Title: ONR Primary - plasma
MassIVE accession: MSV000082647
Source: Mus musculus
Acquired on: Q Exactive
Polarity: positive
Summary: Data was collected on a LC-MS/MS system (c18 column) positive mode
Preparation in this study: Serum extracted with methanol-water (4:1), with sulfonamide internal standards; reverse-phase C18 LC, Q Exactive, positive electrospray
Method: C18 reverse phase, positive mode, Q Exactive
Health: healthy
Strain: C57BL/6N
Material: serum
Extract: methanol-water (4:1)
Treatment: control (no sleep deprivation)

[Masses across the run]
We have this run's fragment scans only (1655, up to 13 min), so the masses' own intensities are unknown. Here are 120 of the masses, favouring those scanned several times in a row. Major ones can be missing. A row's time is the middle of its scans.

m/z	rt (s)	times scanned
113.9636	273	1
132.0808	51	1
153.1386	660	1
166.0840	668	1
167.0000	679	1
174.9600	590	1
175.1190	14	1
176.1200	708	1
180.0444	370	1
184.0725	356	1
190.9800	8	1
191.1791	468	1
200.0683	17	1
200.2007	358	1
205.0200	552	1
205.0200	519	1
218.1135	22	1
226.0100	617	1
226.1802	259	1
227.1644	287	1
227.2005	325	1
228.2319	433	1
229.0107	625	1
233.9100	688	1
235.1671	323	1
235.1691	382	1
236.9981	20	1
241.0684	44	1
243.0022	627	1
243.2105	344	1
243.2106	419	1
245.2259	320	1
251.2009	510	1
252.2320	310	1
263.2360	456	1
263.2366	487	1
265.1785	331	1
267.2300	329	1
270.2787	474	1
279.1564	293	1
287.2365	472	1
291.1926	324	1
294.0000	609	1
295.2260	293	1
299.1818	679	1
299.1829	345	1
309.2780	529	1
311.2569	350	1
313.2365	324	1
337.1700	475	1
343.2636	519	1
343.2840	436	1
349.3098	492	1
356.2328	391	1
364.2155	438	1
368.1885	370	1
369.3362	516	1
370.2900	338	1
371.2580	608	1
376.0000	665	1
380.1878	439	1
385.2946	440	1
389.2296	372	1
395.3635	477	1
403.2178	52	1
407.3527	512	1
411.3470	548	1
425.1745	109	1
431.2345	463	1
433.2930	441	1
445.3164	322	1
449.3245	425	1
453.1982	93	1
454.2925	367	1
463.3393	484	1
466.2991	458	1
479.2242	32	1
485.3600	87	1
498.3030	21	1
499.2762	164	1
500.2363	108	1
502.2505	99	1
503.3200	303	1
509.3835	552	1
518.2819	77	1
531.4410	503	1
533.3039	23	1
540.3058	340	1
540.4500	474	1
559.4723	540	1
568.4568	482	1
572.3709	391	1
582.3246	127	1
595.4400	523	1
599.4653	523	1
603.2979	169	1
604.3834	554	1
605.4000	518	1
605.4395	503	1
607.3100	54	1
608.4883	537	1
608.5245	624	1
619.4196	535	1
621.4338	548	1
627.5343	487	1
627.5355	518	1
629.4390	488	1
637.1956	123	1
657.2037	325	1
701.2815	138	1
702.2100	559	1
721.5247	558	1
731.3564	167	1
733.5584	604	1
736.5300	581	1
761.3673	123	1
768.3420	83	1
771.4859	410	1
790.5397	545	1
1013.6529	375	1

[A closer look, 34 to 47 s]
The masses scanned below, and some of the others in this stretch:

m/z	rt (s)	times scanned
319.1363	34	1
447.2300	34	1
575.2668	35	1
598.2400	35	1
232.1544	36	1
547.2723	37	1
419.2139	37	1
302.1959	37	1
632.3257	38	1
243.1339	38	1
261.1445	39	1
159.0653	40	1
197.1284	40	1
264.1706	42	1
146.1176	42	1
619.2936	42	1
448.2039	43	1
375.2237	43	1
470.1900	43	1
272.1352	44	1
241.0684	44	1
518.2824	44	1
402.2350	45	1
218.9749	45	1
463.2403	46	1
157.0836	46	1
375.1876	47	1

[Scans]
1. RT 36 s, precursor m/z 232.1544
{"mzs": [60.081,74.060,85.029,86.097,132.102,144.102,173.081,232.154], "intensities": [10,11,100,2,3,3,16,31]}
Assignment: Lipid CAR 4:0 (C11H22NO4, [M]+), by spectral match. Belongs to acylcarnitine.
Assigned peaks:
  60.081 C3H10N+
  85.029 C4H5O2+
  144.102 C7H14NO2+ loss of C4H8O2
  173.081 C8H13O4+ loss of C3H9N
  232.154 precursor

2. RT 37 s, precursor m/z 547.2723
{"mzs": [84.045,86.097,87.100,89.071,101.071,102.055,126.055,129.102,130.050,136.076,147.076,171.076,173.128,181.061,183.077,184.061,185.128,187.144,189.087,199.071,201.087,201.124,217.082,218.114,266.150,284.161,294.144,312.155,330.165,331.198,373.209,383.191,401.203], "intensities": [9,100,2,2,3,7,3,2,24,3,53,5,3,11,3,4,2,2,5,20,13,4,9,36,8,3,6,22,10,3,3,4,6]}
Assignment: C22H39N6O10+; most likely C22H38N6O10 as [M+H]+. No structure assigned. (p = 1.00). Likely class: Polypeptides.
Assigned peaks:
  84.045 C4H6NO+
  86.097 C5H12N+
  102.055 C4H8NO2+
  130.050 C5H8NO3+
  147.076 C5H11N2O3+
  171.076 C7H11N2O3+
  181.061 C8H9N2O3+
  189.087 C7H13N2O4+
  199.071 C8H11N2O4+
  201.087 C8H13N2O4+
  217.082 C8H13N2O5+
  218.114 C8H16N3O4+
  266.150 C13H20N3O3+
  312.155 C14H22N3O5+
  330.165 C14H24N3O6+
  401.203 C17H29N4O7+

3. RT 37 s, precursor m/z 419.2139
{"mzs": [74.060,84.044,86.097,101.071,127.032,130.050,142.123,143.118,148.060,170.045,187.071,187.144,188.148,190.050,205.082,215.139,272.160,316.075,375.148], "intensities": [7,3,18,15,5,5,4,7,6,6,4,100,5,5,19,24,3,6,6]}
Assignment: C17H31N4O8+; most likely C17H30N4O8 as [M+H]+. No structure assigned. (p = 1.00). Likely class: Polypeptides.
Chance of each structure for C17H30N4O8 [M+H]+:
  CC(C)CC(NC(=O)C(N)C(C)O)C(=O)NCC(=O)NC(CCC(=O)O)C(=O)O (in silico), p=8%
  CCC(C)C(NC(=O)C(N)C(C)O)C(=O)NCC(=O)NC(CCC(=O)O)C(=O)O (in silico), p=3%
  other, p=89%
Assigned peaks:
  74.060 C3H8NO+
  86.097 C5H12N+
  101.071 C4H9N2O+
  130.050 C5H8NO3+
  143.118 C7H15N2O+
  148.060 C5H10NO4+
  170.045 C7H8NO4+
  187.071 C7H11N2O4+
  187.144 C9H19N2O2+
  190.050 C10H8NO3+
  205.082 C7H13N2O5+
  215.139 C10H19N2O3+

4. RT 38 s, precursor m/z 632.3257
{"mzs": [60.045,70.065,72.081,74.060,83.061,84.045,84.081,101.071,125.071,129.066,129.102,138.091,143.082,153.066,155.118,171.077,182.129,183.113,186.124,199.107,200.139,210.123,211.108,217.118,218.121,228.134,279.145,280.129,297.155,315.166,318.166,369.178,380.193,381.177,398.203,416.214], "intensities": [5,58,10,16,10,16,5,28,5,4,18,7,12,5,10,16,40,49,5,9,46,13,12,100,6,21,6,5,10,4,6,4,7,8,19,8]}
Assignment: C26H46N7O11+; most likely C26H45N7O11 as [M+H]+. No structure assigned. (p = 0.86).
Chance of each structure for C26H45N7O11 [M+H]+:
  CC(C)C(NC(=O)C(N)CCC(N)=O)C(=O)NC(CO)C(=O)NC(C(=O)N1CCCC1C(=O)NC(C(=O)O)C(C)O)C(C)O (in silico), p=15%
  other, p=85%
Assigned peaks:
  60.045 C2H6NO+
  70.065 C4H8N+
  72.081 C4H10N+
  74.060 C3H8NO+
  83.061 C4H7N2+
  84.045 C4H6NO+
  84.081 C5H10N+
  101.071 C4H9N2O+
  125.071 C6H9N2O+
  129.066 C5H9N2O2+
  129.102 C6H13N2O+
  138.091 C8H12NO+
  143.082 C6H11N2O2+
  153.066 C7H9N2O2+
  155.118 C8H15N2O+
  171.077 C7H11N2O3+
  182.129 C9H16N3O+
  183.113 C9H15N2O2+
  186.124 C8H16N3O2+
  199.107 C9H15N2O3+
  200.139 C9H18N3O2+
  210.123 C10H16N3O2+
  211.108 C10H15N2O3+
  217.118 C9H17N2O4+
  228.134 C10H18N3O3+
  279.145 C13H19N4O3+
  280.129 C13H18N3O4+
  369.178 C16H25N4O6+

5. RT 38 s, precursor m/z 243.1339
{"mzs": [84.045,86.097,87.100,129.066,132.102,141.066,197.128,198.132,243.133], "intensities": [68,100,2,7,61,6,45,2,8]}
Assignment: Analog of Pyroglutamylvaline (CC(C)C(NC(=O)C1CCC(=O)N1)C(=O)O); mass difference +14.0157, +CH2. Likely C11H18N2O4, observed as [M+H]+. Reads as one more CH2 (methylated form or homolog). The scaffold is a hypothesis.
Assigned peaks:
  84.045 C4H6NO+
  86.097 C5H12N+
  129.066 C5H9N2O2+
  132.102 C6H14NO2+
  197.128 C10H17N2O2+ loss of CH2O2
  243.133 precursor

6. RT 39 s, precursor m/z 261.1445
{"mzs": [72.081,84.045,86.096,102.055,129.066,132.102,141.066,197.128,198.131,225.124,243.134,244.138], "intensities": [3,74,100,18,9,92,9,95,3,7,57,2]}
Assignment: C11H21N2O5+; most likely C11H20N2O5 as [M+H]+. No structure assigned. (p = 0.98). Likely class: Carboxylic acids and derivatives.
Chance of each structure for C11H20N2O5 [M+H]+:
  glutamylisoleucine, CCC(C)C(NC(=O)C(N)CCC(=O)O)C(=O)O, p=43%
  Glu-Leu, CC(C)CC(NC(=O)C(N)CCC(=O)O)C(=O)O, p=3%
  gamma-Glu-Ile, CCC(C)C(NC(=O)CCC(N)C(=O)O)C(=O)O, p=3%
  other, p=51%
Assigned peaks:
  84.045 C4H6NO+
  86.096 C5H12N+
  102.055 C4H8NO2+
  129.066 C5H9N2O2+
  132.102 C6H14NO2+
  141.066 C6H9N2O2+
  197.128 C10H17N2O2+ loss of CH2O2 + H2O
  225.124 C11H17N2O3+ loss of 2 H2O
  243.134 C11H19N2O4+ loss of H2O

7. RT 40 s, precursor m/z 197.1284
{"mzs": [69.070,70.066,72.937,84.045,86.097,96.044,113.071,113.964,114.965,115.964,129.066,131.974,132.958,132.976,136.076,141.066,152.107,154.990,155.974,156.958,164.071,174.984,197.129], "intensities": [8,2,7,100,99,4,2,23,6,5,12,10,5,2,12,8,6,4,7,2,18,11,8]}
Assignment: Composition C10H17N2O2+; not identified further. (p = 0.98). Likely class: Carboxylic acids and derivatives. Possibly formed in the source.
Assigned peaks:
  69.070 C5H9+
  84.045 C4H6NO+
  86.097 C5H12N+
  96.044 C5H6NO+
  129.066 C5H9N2O2+ loss of C5H8
  136.076 C8H10NO+ loss of C2H7NO
  141.066 C6H9N2O2+ loss of C4H8
  152.107 C9H14NO+ loss of CH3NO
  197.129 precursor

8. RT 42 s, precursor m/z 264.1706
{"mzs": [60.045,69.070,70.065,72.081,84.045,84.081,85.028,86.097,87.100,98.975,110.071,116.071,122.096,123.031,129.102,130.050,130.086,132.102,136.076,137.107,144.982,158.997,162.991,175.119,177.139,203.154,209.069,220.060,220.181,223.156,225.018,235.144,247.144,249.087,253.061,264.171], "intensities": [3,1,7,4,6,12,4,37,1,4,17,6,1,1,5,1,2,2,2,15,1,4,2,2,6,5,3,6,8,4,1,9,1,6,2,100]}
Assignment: Ion formula probably C14H22N3O2+. This ion alone may not settle the call. (p = 0.55).
Assigned peaks:
  60.045 C2H6NO+
  70.065 C4H8N+
  72.081 C4H10N+
  84.045 C4H6NO+
  84.081 C5H10N+
  85.028 C4H5O2+
  86.097 C5H12N+
  110.071 C5H8N3+
  116.071 C5H10NO2+
  129.102 C6H13N2O+
  130.086 C6H12NO2+
  132.102 C6H14NO2+
  136.076 C8H10NO+
  137.107 C8H13N2+
  177.139 C11H17N2+ loss of C3H5NO2
  203.154 C13H19N2+ loss of CH3NO2
  220.181 C13H22N3+ loss of CO2
  223.156 C13H21NO2+•
  235.144 C13H19N2O2+ loss of CH3N
  264.171 precursor

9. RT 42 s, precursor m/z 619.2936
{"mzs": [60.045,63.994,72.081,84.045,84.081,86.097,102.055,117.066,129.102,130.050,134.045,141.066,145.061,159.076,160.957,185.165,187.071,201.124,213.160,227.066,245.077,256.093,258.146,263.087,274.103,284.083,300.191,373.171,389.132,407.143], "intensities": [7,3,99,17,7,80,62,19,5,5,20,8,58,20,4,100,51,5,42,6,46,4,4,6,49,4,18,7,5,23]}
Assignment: C25H43N6O12+; most likely C25H42N6O12 as [M+H]+. No structure assigned. (p = 0.98). Likely class: Polypeptides.
Assigned peaks:
  60.045 C2H6NO+
  72.081 C4H10N+
  84.045 C4H6NO+
  84.081 C5H10N+
  86.097 C5H12N+
  102.055 C4H8NO2+
  117.066 C4H9N2O2+
  129.102 C6H13N2O+
  130.050 C5H8NO3+
  134.045 C4H8NO4+
  141.066 C6H9N2O2+
  145.061 C5H9N2O3+
  159.076 C6H11N2O3+
  185.165 C10H21N2O+
  187.071 C7H11N2O4+
  201.124 C9H17N2O3+
  213.160 C11H21N2O2+
  227.066 C9H11N2O5+
  256.093 C10H14N3O5+
  263.087 C9H15N2O7+
  274.103 C10H16N3O6+
  407.143 C16H25NO11+•

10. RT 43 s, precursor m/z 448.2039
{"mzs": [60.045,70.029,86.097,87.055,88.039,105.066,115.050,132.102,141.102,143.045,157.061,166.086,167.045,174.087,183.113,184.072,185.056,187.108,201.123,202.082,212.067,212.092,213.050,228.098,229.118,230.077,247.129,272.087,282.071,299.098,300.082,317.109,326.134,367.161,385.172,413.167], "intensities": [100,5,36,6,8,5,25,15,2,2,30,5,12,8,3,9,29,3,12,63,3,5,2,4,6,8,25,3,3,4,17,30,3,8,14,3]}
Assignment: C17H30N5O9+; most likely C17H29N5O9 as [M+H]+. No structure assigned. (p = 0.99).
Chance of each structure for C17H29N5O9 [M+H]+:
  CC(C)CC(NC(=O)C(CC(=O)O)NC(=O)C(CC(N)=O)NC(=O)C(N)CO)C(=O)O (in silico), p=13%
  CCC(C)C(NC(=O)C(CC(=O)O)NC(=O)C(CC(N)=O)NC(=O)C(N)CO)C(=O)O (in silico), p=4%
  other, p=83%
Assigned peaks:
  60.045 C2H6NO+
  70.029 C3H4NO+
  86.097 C5H12N+
  87.055 C3H7N2O+
  88.039 C3H6NO2+
  105.066 C3H9N2O2+
  115.050 C4H7N2O2+
  132.102 C6H14NO2+
  157.061 C6H9N2O3+
  166.086 C9H12NO2+
  167.045 C7H7N2O3+
  174.087 C6H12N3O3+
  184.072 C7H10N3O3+
  185.056 C7H9N2O4+
  201.123 C9H17N2O3+
  202.082 C7H12N3O4+
  212.092 C10H14NO4+
  229.118 C10H17N2O4+
  230.077 C8H12N3O5+
  247.129 C10H19N2O5+
  300.082 C11H14N3O7+
  317.109 C11H17N4O7+
  367.161 C16H23N4O6+
  385.172 C16H25N4O7+ loss of CH5NO2

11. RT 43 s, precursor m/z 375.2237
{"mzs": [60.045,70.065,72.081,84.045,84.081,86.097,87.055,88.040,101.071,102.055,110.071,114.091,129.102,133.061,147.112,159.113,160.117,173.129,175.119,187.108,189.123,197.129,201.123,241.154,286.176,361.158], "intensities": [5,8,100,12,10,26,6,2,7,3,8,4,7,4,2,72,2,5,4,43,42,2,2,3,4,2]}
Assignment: C16H31N4O6+; most likely C16H30N4O6 as [M+H]+. No structure assigned. (p = 0.97).
Assigned peaks:
  60.045 C2H6NO+
  70.065 C4H8N+
  72.081 C4H10N+
  84.045 C4H6NO+
  84.081 C5H10N+
  86.097 C5H12N+
  87.055 C3H7N2O+
  101.071 C4H9N2O+
  110.071 C5H8N3+
  114.091 C6H12NO+
  129.102 C6H13N2O+
  159.113 C7H15N2O2+
  173.129 C8H17N2O2+
  175.119 C6H15N4O2+
  187.108 C8H15N2O3+
  189.123 C8H17N2O3+
  286.176 C13H24N3O4+ loss of C3H7NO2

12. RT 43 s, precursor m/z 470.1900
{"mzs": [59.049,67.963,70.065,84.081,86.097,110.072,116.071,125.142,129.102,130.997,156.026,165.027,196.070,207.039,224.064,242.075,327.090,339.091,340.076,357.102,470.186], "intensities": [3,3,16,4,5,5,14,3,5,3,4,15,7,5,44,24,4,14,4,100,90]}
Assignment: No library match. Formula: undetermined. Low-mass fragments fit 116.071 C5H10NO2+, 70.065 C4H8N+. Possible markers: 70.065 (proline immonium).

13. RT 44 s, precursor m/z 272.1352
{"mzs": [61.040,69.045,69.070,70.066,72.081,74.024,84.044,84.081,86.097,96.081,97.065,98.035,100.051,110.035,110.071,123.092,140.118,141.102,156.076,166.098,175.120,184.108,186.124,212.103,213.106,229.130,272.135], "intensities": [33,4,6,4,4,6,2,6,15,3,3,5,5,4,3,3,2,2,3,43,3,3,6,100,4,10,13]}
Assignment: C10H18N5O4+; most likely C10H17N5O4 as [M+H]+. No structure assigned. (p = 0.87). Likely class: Carboxylic acids and derivatives.
Assigned peaks:
  69.045 C3H5N2+
  69.070 C5H9+
  70.066 C4H8N+
  74.024 C2H4NO2+
  84.081 C5H10N+
  86.097 C5H12N+
  98.035 C3H4N3O+
  100.051 C3H6N3O+
  110.035 C4H4N3O+
  166.098 C8H12N3O+
  186.124 C8H16N3O2+ loss of C2H2N2O2
  212.103 C9H14N3O3+ loss of CH4N2O
  229.130 C9H17N4O3+ loss of HNCO
  272.135 precursor

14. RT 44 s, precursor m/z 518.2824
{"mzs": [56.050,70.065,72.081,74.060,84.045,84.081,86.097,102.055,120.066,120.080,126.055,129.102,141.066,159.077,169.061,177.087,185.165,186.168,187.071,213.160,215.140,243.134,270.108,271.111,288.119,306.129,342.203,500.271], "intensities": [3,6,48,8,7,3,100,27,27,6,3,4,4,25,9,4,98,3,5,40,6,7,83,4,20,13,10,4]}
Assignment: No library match. Candidate ion formulas, none certain: C22H40N5O9+, score 0.37. Low-mass fragments fit 169.061 C7H9N2O3+, 159.077 C6H11N2O3+, 120.080 C8H10N+, 120.066 C4H10NO3+, 102.055 C4H8NO2+, 86.097 C5H12N+, 84.045 C4H6NO+, 74.060 C3H8NO+, 72.081 C4H10N+, 70.065 C4H8N+. Possible markers: 86.097 (leucine or isoleucine immonium).

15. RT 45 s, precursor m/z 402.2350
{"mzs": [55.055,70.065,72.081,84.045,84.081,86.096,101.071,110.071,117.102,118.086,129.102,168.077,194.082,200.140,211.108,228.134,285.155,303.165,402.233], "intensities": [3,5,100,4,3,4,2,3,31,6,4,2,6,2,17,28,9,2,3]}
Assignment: C17H32N5O6+; most likely C17H31N5O6 as [M+H]+. No structure assigned. (p = 0.99). Likely class: Polypeptides.
Chance of each structure for C17H31N5O6 [M+H]+:
  CC(C)C(N)C(=O)NC(CCC(N)=O)C(=O)NCC(=O)NC(C(=O)O)C(C)C (in silico), p=23%
  other, p=77%
Assigned peaks:
  70.065 C4H8N+
  72.081 C4H10N+
  84.045 C4H6NO+
  86.096 C5H12N+
  117.102 C5H13N2O+
  118.086 C5H12NO2+
  194.082 C10H12NO3+
  211.108 C10H15N2O3+
  228.134 C10H18N3O3+
  285.155 C12H21N4O4+
  402.233 precursor

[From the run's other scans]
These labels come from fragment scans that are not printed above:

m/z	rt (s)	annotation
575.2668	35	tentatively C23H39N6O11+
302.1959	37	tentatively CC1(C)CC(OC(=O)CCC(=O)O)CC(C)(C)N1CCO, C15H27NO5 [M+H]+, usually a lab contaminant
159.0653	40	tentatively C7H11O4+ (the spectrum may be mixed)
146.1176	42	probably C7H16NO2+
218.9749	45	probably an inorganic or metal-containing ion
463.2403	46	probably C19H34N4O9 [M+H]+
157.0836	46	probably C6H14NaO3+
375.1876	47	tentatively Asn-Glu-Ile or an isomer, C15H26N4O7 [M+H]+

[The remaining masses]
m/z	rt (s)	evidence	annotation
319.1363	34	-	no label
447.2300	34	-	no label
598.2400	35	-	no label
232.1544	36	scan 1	putatively CAR 4:0, C11H22NO4 [M]+
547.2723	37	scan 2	probably C22H38N6O10 [M+H]+
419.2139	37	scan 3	probably C17H30N4O8 [M+H]+
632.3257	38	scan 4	probably C26H45N7O11 [M+H]+
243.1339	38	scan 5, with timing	probably [M+H-H2O]+ of the molecule that gives 261.1445 (C11H20N2O5)
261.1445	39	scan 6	probably C11H20N2O5 [M+H]+
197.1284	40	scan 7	C10H17N2O2+
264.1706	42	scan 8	tentatively C14H22N3O2+
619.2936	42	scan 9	probably C25H42N6O12 [M+H]+
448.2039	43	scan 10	probably C17H29N5O9 [M+H]+
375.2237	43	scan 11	probably C16H30N4O6 [M+H]+
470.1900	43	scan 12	no label
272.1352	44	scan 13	probably C10H17N5O4 [M+H]+
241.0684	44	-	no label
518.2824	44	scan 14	no label
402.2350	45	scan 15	probably C17H31N5O6 [M+H]+

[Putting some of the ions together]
- At 39 s, 2 masses probably come from one molecule, C11H20N2O5: 261.1445 [M+H]+ and 243.1339 [M+H-H2O]+.